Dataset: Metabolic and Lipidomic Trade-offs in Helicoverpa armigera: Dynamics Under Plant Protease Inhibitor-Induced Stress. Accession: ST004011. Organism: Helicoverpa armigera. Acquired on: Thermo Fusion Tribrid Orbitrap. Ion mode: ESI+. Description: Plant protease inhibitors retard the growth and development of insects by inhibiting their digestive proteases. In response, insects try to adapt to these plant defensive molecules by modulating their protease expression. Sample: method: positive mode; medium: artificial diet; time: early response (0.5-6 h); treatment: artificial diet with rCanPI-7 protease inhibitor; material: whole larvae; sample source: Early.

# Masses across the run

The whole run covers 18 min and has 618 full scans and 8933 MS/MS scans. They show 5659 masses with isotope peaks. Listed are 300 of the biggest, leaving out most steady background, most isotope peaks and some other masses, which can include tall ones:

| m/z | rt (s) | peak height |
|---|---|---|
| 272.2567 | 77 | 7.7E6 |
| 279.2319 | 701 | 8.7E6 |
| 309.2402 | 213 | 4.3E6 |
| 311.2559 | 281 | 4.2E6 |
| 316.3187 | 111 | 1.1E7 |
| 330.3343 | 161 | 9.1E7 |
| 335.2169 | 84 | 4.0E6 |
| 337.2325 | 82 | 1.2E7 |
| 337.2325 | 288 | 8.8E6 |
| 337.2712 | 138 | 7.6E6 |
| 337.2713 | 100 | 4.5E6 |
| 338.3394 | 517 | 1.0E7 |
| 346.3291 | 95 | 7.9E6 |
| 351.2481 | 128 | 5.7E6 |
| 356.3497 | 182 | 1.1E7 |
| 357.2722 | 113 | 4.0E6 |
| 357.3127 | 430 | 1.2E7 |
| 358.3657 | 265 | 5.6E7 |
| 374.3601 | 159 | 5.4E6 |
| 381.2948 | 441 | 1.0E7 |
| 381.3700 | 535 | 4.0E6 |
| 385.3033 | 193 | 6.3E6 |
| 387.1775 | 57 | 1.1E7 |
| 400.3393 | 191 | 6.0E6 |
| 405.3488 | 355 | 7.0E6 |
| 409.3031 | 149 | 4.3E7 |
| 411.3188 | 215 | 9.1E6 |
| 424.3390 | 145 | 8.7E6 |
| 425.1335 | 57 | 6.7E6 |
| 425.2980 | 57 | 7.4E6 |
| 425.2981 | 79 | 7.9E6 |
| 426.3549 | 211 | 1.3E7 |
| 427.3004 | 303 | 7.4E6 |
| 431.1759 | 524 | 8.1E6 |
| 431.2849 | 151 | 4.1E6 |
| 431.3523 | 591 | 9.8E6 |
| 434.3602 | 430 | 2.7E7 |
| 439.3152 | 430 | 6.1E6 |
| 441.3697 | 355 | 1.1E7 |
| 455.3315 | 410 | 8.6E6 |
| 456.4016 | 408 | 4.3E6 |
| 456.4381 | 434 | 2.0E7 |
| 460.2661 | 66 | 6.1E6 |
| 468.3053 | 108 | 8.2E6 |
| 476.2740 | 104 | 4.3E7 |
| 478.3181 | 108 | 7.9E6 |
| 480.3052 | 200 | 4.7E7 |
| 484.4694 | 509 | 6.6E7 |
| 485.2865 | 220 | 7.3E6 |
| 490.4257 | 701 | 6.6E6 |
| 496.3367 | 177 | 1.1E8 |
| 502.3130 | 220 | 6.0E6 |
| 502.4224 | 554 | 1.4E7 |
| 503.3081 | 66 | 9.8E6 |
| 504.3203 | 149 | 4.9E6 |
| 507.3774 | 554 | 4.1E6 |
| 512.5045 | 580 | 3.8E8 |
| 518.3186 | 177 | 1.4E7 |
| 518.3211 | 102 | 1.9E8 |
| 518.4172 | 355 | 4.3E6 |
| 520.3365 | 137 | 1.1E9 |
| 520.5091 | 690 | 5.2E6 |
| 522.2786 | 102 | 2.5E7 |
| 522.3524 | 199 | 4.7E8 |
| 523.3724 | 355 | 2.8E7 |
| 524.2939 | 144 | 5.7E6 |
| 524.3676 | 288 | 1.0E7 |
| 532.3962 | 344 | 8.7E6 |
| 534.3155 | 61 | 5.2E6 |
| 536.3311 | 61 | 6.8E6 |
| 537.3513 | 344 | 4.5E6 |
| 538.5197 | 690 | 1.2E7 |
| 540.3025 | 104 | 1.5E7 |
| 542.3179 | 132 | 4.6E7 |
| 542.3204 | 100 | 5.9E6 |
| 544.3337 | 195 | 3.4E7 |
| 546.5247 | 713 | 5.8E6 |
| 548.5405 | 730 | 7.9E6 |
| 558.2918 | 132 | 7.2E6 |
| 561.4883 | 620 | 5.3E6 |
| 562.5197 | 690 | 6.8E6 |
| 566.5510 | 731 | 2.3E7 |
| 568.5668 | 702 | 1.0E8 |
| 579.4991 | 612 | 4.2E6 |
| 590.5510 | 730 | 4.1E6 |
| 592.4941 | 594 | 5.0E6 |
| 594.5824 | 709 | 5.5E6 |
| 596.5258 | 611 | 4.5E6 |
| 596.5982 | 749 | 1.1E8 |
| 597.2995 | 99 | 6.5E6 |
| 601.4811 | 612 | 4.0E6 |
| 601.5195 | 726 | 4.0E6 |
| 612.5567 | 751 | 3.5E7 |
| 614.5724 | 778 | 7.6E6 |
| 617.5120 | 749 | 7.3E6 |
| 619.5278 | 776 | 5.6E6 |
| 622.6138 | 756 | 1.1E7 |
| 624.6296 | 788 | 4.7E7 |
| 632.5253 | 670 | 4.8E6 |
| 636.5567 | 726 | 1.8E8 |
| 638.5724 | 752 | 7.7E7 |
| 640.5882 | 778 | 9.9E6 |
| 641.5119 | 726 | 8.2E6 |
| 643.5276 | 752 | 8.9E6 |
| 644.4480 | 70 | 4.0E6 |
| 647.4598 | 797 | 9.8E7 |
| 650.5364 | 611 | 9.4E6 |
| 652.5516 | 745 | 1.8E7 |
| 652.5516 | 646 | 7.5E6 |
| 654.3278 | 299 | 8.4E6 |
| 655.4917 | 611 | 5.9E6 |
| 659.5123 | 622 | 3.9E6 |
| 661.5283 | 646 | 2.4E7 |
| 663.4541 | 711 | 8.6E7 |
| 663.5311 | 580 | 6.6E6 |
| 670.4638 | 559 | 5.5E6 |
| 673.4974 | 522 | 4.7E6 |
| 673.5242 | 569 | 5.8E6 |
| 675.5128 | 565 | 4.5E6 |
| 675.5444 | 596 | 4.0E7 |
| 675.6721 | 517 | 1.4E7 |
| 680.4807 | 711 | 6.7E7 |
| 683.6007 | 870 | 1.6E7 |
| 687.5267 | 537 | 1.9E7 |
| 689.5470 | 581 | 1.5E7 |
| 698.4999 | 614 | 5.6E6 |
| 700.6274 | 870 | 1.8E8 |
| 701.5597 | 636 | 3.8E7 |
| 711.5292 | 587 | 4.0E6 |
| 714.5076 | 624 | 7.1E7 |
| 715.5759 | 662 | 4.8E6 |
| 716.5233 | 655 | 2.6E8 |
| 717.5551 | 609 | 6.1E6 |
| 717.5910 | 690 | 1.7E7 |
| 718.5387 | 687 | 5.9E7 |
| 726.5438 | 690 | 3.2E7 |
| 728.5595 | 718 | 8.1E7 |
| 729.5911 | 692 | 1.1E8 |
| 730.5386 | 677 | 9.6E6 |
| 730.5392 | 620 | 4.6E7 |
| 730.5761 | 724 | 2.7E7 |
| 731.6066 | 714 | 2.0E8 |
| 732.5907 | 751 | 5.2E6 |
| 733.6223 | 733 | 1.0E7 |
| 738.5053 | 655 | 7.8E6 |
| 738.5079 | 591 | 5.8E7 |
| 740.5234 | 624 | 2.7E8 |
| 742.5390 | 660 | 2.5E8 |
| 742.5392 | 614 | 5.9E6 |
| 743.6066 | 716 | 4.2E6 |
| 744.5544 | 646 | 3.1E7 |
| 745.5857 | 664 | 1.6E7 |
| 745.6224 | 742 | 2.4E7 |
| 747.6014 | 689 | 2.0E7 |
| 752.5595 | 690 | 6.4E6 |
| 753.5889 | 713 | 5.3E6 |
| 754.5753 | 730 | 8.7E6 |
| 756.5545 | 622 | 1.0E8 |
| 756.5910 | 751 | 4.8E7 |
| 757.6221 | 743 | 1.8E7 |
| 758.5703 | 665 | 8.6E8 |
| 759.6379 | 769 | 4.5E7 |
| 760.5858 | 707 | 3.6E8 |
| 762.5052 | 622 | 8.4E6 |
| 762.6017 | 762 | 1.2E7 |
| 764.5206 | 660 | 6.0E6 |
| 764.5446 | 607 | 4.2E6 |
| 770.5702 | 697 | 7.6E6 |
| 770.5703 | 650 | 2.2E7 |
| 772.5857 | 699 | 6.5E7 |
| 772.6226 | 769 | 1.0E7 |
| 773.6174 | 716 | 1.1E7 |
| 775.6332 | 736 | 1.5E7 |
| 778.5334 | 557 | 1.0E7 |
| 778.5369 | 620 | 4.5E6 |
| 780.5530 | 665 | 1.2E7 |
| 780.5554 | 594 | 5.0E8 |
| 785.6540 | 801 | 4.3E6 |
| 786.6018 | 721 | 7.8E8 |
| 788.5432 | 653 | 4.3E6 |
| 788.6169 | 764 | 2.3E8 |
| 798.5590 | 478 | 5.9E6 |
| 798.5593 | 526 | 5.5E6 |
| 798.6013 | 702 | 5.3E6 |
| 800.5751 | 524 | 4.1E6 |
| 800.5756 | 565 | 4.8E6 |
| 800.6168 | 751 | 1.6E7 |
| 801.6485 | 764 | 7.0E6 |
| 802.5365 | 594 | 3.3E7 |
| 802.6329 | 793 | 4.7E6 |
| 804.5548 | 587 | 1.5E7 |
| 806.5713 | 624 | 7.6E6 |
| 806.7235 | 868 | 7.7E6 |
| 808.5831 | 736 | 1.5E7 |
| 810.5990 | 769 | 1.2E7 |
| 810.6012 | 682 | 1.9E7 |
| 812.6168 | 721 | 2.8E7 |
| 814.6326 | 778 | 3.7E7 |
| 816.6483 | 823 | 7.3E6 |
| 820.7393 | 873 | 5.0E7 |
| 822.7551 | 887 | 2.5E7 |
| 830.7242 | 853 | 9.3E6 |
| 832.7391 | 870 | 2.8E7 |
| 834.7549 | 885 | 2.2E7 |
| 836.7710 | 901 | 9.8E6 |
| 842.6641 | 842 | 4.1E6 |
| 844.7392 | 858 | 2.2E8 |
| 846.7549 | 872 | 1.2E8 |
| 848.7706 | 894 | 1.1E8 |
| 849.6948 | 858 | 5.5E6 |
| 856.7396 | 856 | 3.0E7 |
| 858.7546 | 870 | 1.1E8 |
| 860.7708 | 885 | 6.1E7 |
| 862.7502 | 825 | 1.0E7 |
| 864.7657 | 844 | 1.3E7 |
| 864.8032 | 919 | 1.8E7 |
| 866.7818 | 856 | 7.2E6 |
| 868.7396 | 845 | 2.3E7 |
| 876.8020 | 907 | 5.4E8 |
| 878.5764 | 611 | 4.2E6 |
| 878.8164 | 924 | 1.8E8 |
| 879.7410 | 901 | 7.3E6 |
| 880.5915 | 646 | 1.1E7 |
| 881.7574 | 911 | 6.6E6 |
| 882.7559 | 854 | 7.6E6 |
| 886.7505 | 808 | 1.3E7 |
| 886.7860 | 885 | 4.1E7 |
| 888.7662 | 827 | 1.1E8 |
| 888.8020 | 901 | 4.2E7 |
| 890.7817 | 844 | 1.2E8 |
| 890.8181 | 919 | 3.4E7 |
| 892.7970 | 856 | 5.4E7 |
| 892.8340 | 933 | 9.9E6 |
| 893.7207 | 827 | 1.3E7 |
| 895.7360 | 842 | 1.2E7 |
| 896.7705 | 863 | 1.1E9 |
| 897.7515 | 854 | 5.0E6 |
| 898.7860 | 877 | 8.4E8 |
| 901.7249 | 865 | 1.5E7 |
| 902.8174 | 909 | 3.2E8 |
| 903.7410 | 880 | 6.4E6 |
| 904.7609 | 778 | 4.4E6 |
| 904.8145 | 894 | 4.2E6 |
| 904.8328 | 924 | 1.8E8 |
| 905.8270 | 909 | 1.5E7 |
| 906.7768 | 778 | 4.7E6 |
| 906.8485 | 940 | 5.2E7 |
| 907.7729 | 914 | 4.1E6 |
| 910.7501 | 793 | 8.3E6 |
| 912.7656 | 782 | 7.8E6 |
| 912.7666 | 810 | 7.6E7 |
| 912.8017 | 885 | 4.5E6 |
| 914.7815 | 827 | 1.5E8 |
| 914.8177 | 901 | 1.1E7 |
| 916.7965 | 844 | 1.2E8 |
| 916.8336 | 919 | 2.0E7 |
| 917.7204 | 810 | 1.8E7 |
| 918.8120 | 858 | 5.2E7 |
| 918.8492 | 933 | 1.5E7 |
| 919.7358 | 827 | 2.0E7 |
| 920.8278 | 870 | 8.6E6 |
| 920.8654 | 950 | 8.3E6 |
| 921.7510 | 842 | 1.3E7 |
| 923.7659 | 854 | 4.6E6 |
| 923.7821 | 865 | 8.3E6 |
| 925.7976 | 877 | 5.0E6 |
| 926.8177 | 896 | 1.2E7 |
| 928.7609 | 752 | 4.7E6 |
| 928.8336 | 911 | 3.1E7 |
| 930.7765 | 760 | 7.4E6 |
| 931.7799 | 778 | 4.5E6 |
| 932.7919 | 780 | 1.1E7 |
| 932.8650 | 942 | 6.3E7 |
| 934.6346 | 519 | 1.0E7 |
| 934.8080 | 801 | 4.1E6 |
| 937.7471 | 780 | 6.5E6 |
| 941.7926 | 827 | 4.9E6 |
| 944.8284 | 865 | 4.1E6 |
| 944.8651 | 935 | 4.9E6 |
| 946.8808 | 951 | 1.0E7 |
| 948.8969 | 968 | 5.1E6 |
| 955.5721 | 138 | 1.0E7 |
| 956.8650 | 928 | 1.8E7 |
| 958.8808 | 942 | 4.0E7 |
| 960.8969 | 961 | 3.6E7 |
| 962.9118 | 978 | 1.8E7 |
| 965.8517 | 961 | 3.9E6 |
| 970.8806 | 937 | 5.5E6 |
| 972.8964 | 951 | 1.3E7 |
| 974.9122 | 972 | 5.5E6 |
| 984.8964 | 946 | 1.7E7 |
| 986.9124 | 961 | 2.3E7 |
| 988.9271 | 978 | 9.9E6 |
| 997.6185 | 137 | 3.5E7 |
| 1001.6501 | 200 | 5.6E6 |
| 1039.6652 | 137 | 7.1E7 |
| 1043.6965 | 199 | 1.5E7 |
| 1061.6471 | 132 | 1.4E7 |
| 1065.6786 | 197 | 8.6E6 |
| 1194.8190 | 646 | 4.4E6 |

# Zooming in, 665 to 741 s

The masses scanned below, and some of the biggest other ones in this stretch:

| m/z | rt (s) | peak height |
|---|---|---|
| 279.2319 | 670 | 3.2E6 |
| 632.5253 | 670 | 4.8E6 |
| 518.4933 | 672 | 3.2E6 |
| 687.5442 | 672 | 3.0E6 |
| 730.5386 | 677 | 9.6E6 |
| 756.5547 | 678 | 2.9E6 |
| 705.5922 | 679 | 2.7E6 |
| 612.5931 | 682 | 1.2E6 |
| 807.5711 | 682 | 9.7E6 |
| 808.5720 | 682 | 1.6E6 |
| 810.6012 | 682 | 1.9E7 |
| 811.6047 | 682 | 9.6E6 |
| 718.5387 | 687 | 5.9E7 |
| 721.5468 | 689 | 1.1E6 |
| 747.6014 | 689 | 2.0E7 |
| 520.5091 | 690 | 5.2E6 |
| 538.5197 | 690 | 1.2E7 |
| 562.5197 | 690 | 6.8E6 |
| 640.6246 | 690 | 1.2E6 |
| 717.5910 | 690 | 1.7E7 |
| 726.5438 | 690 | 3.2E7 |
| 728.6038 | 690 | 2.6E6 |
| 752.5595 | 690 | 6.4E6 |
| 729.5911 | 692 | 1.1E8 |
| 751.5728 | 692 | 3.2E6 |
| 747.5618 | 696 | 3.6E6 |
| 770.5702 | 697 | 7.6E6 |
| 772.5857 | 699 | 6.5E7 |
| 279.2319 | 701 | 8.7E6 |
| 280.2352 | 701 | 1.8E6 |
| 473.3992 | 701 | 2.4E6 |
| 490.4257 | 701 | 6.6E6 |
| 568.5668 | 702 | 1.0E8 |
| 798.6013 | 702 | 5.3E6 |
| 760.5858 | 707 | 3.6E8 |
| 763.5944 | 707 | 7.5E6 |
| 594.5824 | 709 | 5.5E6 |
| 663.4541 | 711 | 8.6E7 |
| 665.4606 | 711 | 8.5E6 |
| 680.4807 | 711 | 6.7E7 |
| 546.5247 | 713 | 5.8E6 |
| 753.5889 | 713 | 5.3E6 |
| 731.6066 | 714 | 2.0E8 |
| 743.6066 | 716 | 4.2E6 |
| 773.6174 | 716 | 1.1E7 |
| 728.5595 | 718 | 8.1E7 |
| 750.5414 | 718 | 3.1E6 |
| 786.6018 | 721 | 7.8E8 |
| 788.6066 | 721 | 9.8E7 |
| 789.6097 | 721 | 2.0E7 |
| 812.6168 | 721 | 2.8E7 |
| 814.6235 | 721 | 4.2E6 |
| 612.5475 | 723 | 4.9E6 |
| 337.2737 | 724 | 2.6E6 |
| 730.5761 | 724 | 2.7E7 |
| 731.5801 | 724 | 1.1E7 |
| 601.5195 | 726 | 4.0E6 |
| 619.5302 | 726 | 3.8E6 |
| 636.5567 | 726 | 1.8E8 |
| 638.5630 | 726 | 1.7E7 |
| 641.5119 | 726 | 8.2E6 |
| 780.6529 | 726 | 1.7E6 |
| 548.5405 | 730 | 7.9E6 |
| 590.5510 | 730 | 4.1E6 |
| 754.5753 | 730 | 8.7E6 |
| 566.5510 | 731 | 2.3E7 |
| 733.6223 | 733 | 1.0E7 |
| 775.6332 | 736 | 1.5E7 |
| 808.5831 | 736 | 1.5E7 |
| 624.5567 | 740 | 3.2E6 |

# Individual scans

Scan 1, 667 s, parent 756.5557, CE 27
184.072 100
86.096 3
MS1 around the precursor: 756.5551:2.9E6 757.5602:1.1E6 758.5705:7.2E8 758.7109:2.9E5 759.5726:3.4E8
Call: Likely formula C42H78NO8P ([M+H]+, ion C42H79NO8P+). Likely class: Glycerophospholipids.
Peak formulas, by exact mass: 184.072 C5H15NO4P+

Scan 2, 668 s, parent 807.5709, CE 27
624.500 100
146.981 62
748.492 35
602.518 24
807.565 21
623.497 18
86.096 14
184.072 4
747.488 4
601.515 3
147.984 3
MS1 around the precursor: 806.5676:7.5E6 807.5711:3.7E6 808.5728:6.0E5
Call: Probably PC 36:3, C44H82NO8P, as [M+Na]+. The selected precursor is its M+1 isotope peak.

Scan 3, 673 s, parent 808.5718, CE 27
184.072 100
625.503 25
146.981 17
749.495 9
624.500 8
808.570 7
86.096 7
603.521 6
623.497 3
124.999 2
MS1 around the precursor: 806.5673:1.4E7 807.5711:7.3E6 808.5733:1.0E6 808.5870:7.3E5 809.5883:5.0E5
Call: Tentative composition C42H83NO11P+. This spectrum alone may not be enough to confirm it.
Peak formulas, by exact mass: 808.570 precursor; 749.495 C39H74O11P+ (loss of C3H9N); 184.072 C5H15NO4P+; 86.096 C5H12N+
Candidates for C42H82NO11P [M+H]+, with the chance of each: CCCCCCCCCCCCCCCC(=O)OCC(COP(=O)([O-])OCC[N+](C)(C)C)OC(=O)CCCCCCCC1OOC(CCCCCCCC)O1 0.24; other 0.76

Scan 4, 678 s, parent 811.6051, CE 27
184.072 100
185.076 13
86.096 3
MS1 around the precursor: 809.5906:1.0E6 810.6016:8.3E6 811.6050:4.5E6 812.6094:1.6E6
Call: Lipid PC 38:4 (C46H84NO8P, [M+H]+); chains and positions are not fixed. The selected precursor is its M+1 isotope peak.

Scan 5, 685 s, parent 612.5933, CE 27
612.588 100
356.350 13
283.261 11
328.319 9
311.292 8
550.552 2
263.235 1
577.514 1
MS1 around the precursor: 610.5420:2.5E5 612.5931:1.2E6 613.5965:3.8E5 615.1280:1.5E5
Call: Ion formula C38H78NO4+; adduct and structure open. A better scan would help confirm this.
Peak formulas, by exact mass: 612.588 precursor; 550.552 C36H72NO2+ (loss of C2H6O2); 356.350 C22H46NO2+; 328.319 C20H42NO2+; 311.292 C20H39O2+; 283.261 C18H35O2+; 263.235 C18H31O+

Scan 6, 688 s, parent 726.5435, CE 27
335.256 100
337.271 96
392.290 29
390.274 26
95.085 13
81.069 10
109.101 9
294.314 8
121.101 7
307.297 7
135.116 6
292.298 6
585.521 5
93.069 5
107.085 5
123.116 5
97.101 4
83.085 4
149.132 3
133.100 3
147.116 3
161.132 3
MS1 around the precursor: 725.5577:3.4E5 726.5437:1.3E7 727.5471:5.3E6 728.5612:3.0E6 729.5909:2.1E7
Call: Tentatively the lipid PE O-36:4 (C41H76NO7P, [M+H]+).
Peak formulas, by exact mass: 585.521 C39H69O3+ (loss of C2H8NO4P); 337.271 C21H37O3+; 335.256 C21H35O3+; 307.297 C21H39O+; 294.314 C20H40N+; 292.298 C20H38N+; 135.116 C10H15+; 123.116 C9H15+; 121.101 C9H13+; 109.101 C8H13+; 107.085 C8H11+; 95.085 C7H11+; 93.069 C7H9+; 81.069 C6H9+

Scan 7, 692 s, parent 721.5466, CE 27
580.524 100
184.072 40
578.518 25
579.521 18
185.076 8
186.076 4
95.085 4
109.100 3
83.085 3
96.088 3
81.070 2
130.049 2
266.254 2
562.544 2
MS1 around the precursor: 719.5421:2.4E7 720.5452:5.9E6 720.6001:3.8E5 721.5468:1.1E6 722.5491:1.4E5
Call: Neutral losses: C2H8NO4P to 580.524. Formula candidates: C38H78N2O8P+ 0.09. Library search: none.

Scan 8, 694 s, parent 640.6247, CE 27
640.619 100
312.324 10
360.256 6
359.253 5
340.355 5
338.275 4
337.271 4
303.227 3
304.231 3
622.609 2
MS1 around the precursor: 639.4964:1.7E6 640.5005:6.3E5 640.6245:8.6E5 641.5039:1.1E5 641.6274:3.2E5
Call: Likely formula C40H81NO4 ([M+H]+, ion C40H82NO4+).

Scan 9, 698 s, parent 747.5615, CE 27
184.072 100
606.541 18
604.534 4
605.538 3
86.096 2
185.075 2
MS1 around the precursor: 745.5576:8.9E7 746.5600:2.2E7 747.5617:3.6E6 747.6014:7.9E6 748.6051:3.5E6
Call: Ion formula C40H80N2O8P+; adduct and structure open. This ion alone may not settle the call.
Peak formulas, by exact mass: 606.541 C38H72NO4+ (loss of C2H8NO4P); 184.072 C5H15NO4P+

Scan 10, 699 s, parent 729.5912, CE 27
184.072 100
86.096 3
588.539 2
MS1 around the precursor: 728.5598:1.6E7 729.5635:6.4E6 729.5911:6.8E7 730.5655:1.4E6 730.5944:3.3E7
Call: Lipid SM 36:2;O2 (C41H81N2O6P, [M+H]+); chains and positions are not fixed.
Peak formulas, by exact mass: 184.072 C5H15NO4P+

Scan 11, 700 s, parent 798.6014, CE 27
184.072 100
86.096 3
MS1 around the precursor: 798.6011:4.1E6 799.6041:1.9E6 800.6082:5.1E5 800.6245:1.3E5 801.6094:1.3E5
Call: Tentative composition C45H85NO8P+.
Peak formulas, by exact mass: 184.072 C5H15NO4P+

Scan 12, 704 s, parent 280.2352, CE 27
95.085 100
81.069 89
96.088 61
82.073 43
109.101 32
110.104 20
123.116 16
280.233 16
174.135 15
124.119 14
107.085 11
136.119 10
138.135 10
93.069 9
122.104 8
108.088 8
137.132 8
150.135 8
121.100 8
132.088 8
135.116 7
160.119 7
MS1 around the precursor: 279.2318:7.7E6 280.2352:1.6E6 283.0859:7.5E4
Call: Probably FA 18:3, C18H30O2, as [M+H]+. The selected precursor is its M+1 isotope peak.

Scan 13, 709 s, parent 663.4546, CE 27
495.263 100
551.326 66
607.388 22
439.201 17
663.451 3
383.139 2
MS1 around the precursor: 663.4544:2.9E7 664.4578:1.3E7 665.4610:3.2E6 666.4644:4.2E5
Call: Putatively Tris(2,4-di-tert-butylphenyl)phosphate (C42H63O4P, [M+H]+): CC(C)(C)c1ccc(OP(=O)(Oc2ccc(C(C)(C)C)cc2C(C)(C)C)Oc2ccc(C(C)(C)C)cc2C(C)(C)C)c(C(C)(C)C)c1. Class: Organic acids and derivatives > Organic phosphoric acids and derivatives.
Peak formulas, by exact mass: 663.451 precursor; 607.388 C38H56O4P+ (loss of C4H8); 551.326 C34H48O4P+ (loss of C8H16); 495.263 C30H40O4P+ (loss of C12H24); 439.201 C26H32O4P+; 383.139 C22H24O4P+

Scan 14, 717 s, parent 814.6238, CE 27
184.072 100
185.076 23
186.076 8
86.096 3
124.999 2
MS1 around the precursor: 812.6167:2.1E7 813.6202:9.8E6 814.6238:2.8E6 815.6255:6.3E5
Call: Probably PC 38:3, C46H86NO8P, as [M+H]+. The selected precursor is its M+2 isotope peak.

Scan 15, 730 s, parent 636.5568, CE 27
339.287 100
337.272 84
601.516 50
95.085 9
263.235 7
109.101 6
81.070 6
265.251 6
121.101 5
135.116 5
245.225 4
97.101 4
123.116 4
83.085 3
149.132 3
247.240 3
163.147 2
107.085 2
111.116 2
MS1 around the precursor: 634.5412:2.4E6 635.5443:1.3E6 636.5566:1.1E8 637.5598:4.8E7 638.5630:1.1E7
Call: diacylglycerol; DG 18:1_18:2; C39H70O5; [M+NH4]+.
Peak formulas, by exact mass: 601.516 C39H69O4+ (loss of H2O + NH3); 339.287 C21H39O3+; 337.272 C21H37O3+; 265.251 C18H33O+; 263.235 C18H31O+; 245.225 C18H29+; 135.116 C10H15+; 121.101 C9H13+; 109.101 C8H13+; 97.101 C7H13+; 95.085 C7H11+; 81.070 C6H9+

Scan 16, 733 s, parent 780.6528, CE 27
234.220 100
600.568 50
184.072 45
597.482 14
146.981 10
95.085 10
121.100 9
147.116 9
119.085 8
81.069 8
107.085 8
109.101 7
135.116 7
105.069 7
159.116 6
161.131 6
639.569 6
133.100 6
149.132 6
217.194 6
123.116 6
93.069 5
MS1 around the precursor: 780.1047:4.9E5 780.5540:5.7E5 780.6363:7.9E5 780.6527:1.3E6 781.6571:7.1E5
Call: Fragments with one fitting formula: 161.131 C12H17+, 159.116 C12H15+, 149.132 C11H17+, 147.116 C11H15+, 135.116 C10H15+, 133.100 C10H13+, 123.116 C9H15+, 121.100 C9H13+, 119.085 C9H11+, 109.101 C8H13+, 107.085 C8H11+, 105.069 C8H9+, 95.085 C7H11+, 81.069 C6H9+. No formula scored well. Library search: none. The spectrum may be mixed.

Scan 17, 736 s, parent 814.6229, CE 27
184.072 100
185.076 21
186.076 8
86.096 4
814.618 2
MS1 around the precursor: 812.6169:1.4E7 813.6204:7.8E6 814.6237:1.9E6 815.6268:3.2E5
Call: Probably PC 38:3, C46H86NO8P, as [M+H]+. The selected precursor is its M+2 isotope peak.

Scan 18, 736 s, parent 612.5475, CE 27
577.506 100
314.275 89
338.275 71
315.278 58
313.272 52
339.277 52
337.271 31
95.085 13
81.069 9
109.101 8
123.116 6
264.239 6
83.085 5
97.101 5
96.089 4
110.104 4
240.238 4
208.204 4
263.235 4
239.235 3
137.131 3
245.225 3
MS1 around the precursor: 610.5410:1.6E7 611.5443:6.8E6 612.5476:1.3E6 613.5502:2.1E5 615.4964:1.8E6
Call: Tentative composition C37H72NO5+. The selected precursor is its M+2 isotope peak.

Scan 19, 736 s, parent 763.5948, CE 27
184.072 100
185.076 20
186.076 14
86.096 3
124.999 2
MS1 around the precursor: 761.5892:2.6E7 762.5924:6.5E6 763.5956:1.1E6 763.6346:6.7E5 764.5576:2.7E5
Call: Tentative composition C41H84N2O8P+.
Peak formulas, by exact mass: 184.072 C5H15NO4P+

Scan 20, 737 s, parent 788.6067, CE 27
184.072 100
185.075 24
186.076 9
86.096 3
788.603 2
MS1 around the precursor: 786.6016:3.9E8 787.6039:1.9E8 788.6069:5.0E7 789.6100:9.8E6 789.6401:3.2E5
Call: Tentative composition C44H85NO8P+. The selected precursor is its M+2 isotope peak.

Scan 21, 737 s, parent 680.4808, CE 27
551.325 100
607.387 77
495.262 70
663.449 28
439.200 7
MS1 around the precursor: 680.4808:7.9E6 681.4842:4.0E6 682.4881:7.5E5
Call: This mass peaks at the same time as that of scan 13, and the two masses fit one molecule, C42H63O4P, as [M+H]+ there and [M+NH4]+ here. [M+NH4]+ of C42H63O4P; probably Tris(2,4-di-tert-butylphenyl)phosphate, CC(C)(C)c1ccc(OP(=O)(Oc2ccc(C(C)(C)C)cc2C(C)(C)C)Oc2ccc(C(C)(C)C)cc2C(C)(C)C)c(C(C)(C)C)c1 or a near isomer.
Peak formulas, by exact mass: 663.449 C42H64O4P+ (loss of NH3); 607.387 C38H56O4P+ (loss of C4H11N); 551.325 C34H48O4P+ (loss of C8H19N); 495.262 C30H40O4P+ (loss of C12H27N); 439.200 C26H32O4P+
Candidates for C42H63O4P [M+NH4]+, with the chance of each: Tris(2,4-di-tert-butylphenyl)phosphate, CC(C)(C)c1ccc(OP(=O)(Oc2ccc(C(C)(C)C)cc2C(C)(C)C)Oc2ccc(C(C)(C)C)cc2C(C)(C)C)c(C(C)(C)C)c1 0.35; tris(3,5-ditert-butylphenyl) phosphate, CC(C)(C)c1cc(OP(=O)(Oc2cc(C(C)(C)C)cc(C(C)(C)C)c2)Oc2cc(C(C)(C)C)cc(C(C)(C)C)c2)cc(C(C)(C)C)c1 0.04; other 0.61

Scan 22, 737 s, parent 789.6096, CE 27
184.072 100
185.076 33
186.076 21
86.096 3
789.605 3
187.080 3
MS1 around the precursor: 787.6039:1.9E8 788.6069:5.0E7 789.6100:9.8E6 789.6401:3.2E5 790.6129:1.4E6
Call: Tentative composition C43H86N2O8P+.
Peak formulas, by exact mass: 789.605 precursor; 184.072 C5H15NO4P+

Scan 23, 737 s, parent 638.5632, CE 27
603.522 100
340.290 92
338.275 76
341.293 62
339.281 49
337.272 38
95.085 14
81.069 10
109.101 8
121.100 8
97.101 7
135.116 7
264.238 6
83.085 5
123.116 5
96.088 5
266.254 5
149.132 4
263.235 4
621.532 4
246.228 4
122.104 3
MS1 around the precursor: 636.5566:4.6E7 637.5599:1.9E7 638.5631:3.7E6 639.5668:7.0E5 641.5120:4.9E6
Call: Ion formula C39H74NO5+; adduct and structure open. Likely class: Glycerolipids. The selected precursor is its M+2 isotope peak.

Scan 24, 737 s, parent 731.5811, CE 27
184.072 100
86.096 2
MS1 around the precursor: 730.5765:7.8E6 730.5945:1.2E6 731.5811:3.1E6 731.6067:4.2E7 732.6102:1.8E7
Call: Tentative composition C41H81NO7P+. The selected precursor is its M+1 isotope peak. The spectrum may be mixed.

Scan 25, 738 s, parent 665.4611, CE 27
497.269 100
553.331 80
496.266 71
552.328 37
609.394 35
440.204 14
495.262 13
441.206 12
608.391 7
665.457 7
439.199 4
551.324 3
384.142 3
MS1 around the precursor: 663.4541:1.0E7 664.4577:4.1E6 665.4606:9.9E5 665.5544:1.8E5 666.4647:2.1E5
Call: Tentative composition C42H64O4P+. The selected precursor is its M+2 isotope peak.

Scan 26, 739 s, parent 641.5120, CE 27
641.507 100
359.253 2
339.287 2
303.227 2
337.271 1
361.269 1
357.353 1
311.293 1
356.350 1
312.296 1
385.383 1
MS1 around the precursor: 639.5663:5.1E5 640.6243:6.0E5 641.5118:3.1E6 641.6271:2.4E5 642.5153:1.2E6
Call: Elutes with scan 15, and the two masses fit one molecule, C39H70O5, as [M+NH4]+ there and [M+Na]+ here. The ion is then C39H70NaO5+.
Peak formulas, by exact mass: 641.507 precursor; 385.383 C28H49+; 311.293 C20H39O2+; 303.227 C18H32NaO2+

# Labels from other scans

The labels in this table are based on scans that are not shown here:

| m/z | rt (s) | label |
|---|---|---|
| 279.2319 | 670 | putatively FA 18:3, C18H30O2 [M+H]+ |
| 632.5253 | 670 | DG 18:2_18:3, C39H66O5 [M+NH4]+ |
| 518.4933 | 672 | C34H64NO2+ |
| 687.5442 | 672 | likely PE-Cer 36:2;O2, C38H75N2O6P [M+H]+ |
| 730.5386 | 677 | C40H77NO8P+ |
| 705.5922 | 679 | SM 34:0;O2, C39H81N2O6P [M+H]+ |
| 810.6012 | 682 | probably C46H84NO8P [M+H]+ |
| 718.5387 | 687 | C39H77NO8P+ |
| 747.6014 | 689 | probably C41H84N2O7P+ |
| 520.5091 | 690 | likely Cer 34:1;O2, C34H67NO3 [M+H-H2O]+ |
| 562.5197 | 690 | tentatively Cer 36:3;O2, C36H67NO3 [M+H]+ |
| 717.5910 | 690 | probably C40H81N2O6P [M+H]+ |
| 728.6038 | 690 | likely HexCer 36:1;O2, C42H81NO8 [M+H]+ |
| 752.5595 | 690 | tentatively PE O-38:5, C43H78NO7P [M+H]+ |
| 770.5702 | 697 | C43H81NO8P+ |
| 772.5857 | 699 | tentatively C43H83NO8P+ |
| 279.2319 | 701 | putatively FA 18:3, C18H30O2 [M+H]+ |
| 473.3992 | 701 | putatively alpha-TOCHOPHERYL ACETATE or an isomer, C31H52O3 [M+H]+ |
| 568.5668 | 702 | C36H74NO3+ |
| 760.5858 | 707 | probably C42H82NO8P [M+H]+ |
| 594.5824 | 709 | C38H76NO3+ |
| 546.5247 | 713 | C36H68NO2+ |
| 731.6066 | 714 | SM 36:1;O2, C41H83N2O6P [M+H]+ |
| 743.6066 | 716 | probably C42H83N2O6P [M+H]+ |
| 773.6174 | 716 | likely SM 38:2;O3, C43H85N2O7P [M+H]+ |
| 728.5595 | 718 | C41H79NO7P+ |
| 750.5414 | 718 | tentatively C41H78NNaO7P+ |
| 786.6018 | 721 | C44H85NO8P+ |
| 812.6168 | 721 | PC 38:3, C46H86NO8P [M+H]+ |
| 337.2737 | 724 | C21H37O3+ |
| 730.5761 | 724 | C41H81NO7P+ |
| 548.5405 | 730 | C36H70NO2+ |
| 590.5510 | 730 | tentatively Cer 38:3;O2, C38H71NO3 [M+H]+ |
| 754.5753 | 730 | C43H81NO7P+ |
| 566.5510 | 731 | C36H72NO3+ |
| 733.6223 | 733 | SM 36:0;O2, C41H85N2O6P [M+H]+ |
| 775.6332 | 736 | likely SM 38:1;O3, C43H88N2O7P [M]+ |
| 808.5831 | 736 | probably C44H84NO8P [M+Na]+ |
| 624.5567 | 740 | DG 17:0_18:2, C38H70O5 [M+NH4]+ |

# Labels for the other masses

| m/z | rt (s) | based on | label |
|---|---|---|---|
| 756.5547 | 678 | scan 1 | probably C42H78NO8P [M+H]+ |
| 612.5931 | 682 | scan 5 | probably C38H78NO4+ |
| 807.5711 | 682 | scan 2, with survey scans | probably an isotope peak of 806.5674 |
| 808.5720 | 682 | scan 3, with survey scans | probably an isotope peak of 806.5674, and not the ion that its scan alone suggests |
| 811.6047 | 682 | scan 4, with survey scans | probably an isotope peak of 810.6012 |
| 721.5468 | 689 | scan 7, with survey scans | probably an isotope peak of 718.5387 |
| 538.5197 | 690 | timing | probably [M+H]+ of the molecule that gives 520.5091 (likely Cer 34:1;O2) |
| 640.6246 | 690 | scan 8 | probably C40H81NO4 [M+H]+ |
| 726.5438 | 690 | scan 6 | tentatively PE O-36:4, C41H76NO7P [M+H]+ |
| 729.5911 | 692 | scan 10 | SM 36:2;O2, C41H81N2O6P [M+H]+ |
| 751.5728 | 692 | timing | probably [M+Na]+ of the molecule that gives 729.5911 (SM 36:2;O2) |
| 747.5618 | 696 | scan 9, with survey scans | probably an isotope peak of 744.5546, and not the ion that its scan alone suggests |
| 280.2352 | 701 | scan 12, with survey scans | probably an isotope peak of 279.2319 |
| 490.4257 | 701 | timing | probably [M+NH4]+ of the molecule that gives 473.3992 (putatively alpha-TOCHOPHERYL ACETATE or an isomer) |
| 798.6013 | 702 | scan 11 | tentatively C45H85NO8P+ |
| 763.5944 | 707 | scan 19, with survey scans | probably an isotope peak of 760.5858, and not the ion that its scan alone suggests |
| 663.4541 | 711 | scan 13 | putatively Tris(2,4-di-tert-butylphenyl)phosphate, C42H63O4P [M+H]+, usually a lab contaminant |
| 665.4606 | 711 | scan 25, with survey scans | probably an isotope peak of 663.4541 |
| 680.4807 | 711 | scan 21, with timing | probably [M+NH4]+ of the molecule that gives 663.4541 (putatively Tris(2,4-di-tert-butylphenyl)phosphate), usually a lab contaminant |
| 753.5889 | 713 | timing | probably [M+Na]+ of the molecule that gives 731.6066 (SM 36:1;O2) |
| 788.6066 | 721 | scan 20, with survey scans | probably an isotope peak of 786.6018 |
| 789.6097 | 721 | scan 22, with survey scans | probably an isotope peak of 786.6018, and not the ion that its scan alone suggests |
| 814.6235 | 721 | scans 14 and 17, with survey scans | probably an isotope peak of 812.6168 |
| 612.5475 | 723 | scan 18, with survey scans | probably an isotope peak of 610.5409 |
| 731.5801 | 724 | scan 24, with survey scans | probably an isotope peak of 730.5761 |
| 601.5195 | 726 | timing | probably [M+H-H2O]+ of the molecule that gives 636.5567 (DG 18:1_18:2) |
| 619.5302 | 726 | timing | probably [M+H]+ of the molecule that gives 636.5567 (DG 18:1_18:2) |
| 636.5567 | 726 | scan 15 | DG 18:1_18:2, C39H70O5 [M+NH4]+ |
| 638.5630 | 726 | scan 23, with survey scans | probably an isotope peak of 636.5567 |
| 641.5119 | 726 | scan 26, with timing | probably [M+Na]+ of the molecule that gives 636.5567 (DG 18:1_18:2) |
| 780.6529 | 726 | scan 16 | unlabelled |

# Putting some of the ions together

- At 690 s, 2 masses probably come from one molecule, likely Cer 34:1;O2 (C34H67NO3): 520.5091 [M+H-H2O]+ and 538.5197 [M+H]+.
- At 692 s, 2 masses probably come from one molecule, SM 36:2;O2 (C41H81N2O6P): 729.5911 [M+H]+ and 751.5728 [M+Na]+.
- At 701 s, 2 masses probably come from one molecule, putatively alpha-TOCHOPHERYL ACETATE or an isomer (C31H52O3): 473.3992 [M+H]+ and 490.4257 [M+NH4]+.
- At 711 s, 2 masses probably come from one molecule, putatively Tris(2,4-di-tert-butylphenyl)phosphate (C42H63O4P), usually a lab contaminant: 663.4541 [M+H]+ and 680.4807 [M+NH4]+.
- At 714 s, 2 masses probably come from one molecule, SM 36:1;O2 (C41H83N2O6P): 731.6066 [M+H]+ and 753.5889 [M+Na]+.
- At 726 s, 4 masses probably come from one molecule, DG 18:1_18:2 (C39H70O5): 636.5567 [M+NH4]+, 619.5302 [M+H]+, 641.5119 [M+Na]+ and 601.5195 [M+H-H2O]+.